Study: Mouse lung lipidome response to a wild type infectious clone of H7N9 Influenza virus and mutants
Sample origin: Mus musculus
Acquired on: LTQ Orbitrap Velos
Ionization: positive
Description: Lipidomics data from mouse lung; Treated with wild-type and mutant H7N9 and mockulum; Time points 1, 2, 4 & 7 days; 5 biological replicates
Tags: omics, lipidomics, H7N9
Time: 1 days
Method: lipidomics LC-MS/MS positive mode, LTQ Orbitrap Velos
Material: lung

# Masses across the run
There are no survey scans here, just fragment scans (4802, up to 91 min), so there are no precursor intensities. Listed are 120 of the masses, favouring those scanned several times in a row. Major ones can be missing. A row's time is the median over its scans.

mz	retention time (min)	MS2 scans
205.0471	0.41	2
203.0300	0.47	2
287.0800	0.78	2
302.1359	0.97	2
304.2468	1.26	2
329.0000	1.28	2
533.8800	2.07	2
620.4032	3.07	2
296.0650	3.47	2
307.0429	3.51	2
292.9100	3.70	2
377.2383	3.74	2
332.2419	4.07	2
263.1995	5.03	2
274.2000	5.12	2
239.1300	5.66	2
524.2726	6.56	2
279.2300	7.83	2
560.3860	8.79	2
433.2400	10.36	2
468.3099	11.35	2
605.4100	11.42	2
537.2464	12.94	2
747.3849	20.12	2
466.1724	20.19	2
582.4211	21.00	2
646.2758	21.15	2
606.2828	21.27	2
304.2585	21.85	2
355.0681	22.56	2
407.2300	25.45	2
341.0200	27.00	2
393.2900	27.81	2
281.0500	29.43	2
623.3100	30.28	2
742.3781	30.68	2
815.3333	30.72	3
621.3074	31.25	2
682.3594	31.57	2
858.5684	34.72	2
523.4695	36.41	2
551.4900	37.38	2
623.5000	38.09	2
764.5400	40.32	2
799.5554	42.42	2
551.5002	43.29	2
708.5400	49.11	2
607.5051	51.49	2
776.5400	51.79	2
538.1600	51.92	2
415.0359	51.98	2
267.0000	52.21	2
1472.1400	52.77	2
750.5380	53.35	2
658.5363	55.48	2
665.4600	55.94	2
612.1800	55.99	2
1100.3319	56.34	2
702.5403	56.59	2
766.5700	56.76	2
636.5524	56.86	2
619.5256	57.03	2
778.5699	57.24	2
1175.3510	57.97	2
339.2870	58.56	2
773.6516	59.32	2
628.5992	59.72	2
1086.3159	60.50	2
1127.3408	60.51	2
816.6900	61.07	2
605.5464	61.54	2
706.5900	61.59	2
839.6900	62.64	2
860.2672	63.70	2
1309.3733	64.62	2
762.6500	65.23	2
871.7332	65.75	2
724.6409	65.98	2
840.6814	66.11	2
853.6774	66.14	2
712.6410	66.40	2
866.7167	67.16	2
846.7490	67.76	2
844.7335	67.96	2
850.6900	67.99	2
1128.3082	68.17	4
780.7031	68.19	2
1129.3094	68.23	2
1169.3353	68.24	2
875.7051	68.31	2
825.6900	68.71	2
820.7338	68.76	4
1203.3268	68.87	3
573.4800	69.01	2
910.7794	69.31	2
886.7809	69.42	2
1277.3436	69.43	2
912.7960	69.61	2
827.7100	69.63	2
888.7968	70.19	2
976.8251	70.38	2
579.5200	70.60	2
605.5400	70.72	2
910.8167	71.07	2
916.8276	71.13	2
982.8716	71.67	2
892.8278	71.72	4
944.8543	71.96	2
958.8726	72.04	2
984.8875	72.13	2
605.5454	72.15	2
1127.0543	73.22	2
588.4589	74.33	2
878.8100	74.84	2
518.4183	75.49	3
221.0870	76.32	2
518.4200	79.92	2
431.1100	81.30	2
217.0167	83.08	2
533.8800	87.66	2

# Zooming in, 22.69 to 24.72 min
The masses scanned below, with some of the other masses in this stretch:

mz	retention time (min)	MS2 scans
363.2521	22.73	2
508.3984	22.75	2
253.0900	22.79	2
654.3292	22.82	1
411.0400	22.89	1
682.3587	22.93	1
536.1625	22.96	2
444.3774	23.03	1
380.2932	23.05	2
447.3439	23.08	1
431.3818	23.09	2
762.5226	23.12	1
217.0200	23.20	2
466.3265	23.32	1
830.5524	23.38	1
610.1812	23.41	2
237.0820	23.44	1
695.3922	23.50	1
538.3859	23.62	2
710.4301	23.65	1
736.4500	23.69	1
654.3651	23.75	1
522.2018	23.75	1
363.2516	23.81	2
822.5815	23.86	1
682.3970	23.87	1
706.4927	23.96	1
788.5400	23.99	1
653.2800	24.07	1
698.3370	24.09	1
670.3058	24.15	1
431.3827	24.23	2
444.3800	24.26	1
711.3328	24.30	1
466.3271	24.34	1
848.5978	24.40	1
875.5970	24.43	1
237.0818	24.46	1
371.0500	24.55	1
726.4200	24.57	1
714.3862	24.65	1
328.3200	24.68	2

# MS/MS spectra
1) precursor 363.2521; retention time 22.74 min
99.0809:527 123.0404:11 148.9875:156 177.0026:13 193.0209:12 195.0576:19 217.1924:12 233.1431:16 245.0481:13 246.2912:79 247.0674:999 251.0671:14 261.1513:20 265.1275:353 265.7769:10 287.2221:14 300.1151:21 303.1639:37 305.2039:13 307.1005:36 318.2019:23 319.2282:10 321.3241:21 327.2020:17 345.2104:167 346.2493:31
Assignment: Best ion formula, uncertain: C22H35O4+. This scan alone may not settle the call. Much of the strong signal is not assigned to this ion.

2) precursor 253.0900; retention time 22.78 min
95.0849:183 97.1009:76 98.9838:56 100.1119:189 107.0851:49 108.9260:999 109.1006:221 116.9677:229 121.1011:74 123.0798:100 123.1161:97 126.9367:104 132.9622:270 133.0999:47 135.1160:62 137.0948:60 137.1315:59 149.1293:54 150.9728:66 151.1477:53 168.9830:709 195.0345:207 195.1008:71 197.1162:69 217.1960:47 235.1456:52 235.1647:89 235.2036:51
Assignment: By mass alone: 135.1160 C10H15+, 123.1161 C9H15+, 121.1011 C9H13+, 109.1006 C8H13+, 97.1009 C7H13+, 95.0849 C7H11+.

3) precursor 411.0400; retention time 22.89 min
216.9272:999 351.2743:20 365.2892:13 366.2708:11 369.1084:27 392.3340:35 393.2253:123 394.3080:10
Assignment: Ranked ion formulas (unconfirmed): C16H19BrF3O4+, score 0.97. If right, neutral C16H18BrF3O4, [M+H]+.

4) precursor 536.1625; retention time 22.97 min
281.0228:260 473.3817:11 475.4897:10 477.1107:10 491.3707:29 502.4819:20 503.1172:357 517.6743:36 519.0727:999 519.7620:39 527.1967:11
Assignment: Reads as siloxane background ion. This scan alone may not settle the call.

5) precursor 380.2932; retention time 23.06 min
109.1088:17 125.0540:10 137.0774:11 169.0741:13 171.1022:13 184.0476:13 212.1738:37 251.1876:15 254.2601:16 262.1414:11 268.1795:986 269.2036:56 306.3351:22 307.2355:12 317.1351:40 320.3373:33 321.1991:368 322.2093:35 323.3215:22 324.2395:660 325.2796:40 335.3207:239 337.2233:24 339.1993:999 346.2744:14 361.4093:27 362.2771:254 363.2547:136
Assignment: Ion formula C26H38NO+; adduct and structure open. This scan alone may not settle the call. Much of the strong signal is not assigned to this ion.

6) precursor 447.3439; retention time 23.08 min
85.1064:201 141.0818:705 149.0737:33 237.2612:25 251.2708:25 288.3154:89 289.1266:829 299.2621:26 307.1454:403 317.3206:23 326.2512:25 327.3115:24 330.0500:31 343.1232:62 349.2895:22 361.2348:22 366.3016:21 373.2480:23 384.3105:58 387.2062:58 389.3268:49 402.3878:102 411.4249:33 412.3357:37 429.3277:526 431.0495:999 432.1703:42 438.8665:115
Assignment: Best ion formula, uncertain: C28H47O4+. This scan alone may not settle the call. Much of the strong signal is not assigned to this ion.

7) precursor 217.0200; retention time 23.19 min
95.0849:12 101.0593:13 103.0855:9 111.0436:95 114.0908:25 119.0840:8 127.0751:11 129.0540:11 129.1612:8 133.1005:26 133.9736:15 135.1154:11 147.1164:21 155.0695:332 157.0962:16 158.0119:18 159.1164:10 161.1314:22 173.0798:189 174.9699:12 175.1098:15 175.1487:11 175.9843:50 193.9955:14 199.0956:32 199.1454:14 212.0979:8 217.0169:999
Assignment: Unknown.

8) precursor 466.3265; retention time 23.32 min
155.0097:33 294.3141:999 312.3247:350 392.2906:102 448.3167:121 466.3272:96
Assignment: C23H49NO6P+; most likely C23H48NO6P as [M+H]+. No structure assigned.
Peak assignments:
  466.3272 = precursor
  448.3167 = C23H47NO5P+ loss of H2O
  392.2906 = C20H43NO4P+ loss of C3H6O2
  312.3247 = C20H42NO+
  294.3141 = C20H40N+

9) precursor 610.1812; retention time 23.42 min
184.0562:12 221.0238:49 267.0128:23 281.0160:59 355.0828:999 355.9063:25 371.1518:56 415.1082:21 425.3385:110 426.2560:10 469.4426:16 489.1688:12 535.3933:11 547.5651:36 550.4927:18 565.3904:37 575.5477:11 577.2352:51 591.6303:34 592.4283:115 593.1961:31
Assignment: Reads as siloxane background ion. This scan alone may not settle the call.

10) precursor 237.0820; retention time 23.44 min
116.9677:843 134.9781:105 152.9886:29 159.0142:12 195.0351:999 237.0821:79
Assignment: Reads as inorganic or metal-containing ion.

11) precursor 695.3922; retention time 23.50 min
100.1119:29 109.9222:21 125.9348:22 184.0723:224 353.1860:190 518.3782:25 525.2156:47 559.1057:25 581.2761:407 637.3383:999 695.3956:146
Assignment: Ranked ion formulas (unconfirmed): C32H59N2O14+, score 0.31.

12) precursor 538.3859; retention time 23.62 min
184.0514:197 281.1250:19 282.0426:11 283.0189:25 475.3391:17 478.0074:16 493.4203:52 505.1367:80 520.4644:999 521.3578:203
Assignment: Best ion formula, uncertain: C27H57NO7P+. This scan alone may not settle the call. Much of the strong signal is not assigned to this ion.

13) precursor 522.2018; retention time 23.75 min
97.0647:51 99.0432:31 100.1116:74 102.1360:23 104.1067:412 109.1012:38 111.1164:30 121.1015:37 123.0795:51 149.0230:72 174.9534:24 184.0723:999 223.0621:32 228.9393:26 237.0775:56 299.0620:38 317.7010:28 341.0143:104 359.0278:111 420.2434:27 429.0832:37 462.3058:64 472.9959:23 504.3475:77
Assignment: By mass alone: 104.1067 C5H14NO+, 100.1116 C6H14N+, 97.0647 C6H9O+. Often a marker: 104.1067 (choline); isomers are possible.

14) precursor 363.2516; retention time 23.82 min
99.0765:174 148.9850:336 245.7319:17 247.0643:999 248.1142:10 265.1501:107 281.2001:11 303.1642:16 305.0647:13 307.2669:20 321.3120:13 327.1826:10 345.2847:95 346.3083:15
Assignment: Ion formula C22H35O4+; adduct and structure open. This scan alone may not settle the call. Much of the strong signal is not assigned to this ion.

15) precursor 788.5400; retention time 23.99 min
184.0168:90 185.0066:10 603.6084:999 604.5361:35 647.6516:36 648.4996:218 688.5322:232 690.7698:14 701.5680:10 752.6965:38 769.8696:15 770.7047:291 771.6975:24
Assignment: Best ion formula, uncertain: C42H79NO10P+.

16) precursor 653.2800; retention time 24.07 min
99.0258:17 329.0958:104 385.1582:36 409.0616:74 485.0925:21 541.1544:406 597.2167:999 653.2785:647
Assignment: Ranked ion formulas (unconfirmed): C29H49O14S+, score 0.38. Neutral losses: C4H8 to 597.2167.

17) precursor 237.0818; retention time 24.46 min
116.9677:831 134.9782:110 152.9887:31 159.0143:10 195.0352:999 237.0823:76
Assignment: Reads as inorganic or metal-containing ion.

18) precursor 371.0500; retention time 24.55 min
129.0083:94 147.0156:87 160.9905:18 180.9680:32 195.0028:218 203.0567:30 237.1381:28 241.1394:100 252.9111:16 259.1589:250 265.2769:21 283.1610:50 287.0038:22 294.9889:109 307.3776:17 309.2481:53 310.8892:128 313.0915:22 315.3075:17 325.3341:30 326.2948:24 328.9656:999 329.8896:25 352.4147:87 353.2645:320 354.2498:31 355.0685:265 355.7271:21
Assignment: Reads as metal adduct ion. This scan alone may not settle the call.

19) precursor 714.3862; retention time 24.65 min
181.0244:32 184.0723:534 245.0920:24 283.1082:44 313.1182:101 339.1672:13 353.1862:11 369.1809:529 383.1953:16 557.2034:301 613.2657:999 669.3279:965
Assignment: Ranked ion formulas (unconfirmed): C45H52N3O5+, score 0.08. Neutral losses: C2H7N to 669.3279.

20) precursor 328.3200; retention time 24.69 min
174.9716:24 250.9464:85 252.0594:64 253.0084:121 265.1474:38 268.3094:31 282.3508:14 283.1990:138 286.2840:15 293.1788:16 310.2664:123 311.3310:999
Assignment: Best ion formula, uncertain: C20H42NO2+. This scan alone may not settle the call. Much of the strong signal is not assigned to this ion.

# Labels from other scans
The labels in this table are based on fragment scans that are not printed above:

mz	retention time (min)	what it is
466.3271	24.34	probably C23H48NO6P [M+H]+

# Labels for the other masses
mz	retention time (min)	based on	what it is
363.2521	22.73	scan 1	tentatively C22H35O4+ (the spectrum may be mixed)
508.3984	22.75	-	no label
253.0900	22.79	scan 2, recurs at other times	no label (perhaps background, or a peak's tail)
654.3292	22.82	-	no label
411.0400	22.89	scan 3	no label
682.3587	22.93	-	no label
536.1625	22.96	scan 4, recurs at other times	probably a siloxane background ion (perhaps background, or a peak's tail)
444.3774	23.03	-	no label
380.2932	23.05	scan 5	probably C26H38NO+ (the spectrum may be mixed)
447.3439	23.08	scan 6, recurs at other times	tentatively C28H47O4+ (the spectrum may be mixed) (perhaps background, or a peak's tail)
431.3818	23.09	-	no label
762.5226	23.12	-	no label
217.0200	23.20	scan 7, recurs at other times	no label (perhaps background, or a peak's tail)
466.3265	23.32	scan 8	probably C23H48NO6P [M+H]+
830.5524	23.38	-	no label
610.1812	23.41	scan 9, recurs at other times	probably a siloxane background ion (perhaps background, or a peak's tail)
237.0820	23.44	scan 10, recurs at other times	probably an inorganic or metal-containing ion (perhaps background, or a peak's tail)
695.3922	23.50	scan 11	no label
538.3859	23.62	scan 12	tentatively C27H57NO7P+ (the spectrum may be mixed)
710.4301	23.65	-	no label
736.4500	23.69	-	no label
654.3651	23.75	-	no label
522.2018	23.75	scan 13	no label
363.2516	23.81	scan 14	probably C22H35O4+ (the spectrum may be mixed)
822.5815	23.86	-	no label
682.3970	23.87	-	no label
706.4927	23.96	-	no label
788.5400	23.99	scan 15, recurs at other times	tentatively C42H79NO10P+ (perhaps background, or a peak's tail)
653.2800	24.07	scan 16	no label
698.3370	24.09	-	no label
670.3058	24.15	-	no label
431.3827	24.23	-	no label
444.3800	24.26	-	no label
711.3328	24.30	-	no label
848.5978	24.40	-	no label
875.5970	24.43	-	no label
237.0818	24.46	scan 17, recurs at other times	probably an inorganic or metal-containing ion (perhaps background, or a peak's tail)
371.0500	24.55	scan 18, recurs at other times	probably a metal adduct ion (perhaps background, or a peak's tail)
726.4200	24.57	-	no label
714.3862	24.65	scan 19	no label
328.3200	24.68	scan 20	tentatively C20H42NO2+ (the spectrum may be mixed)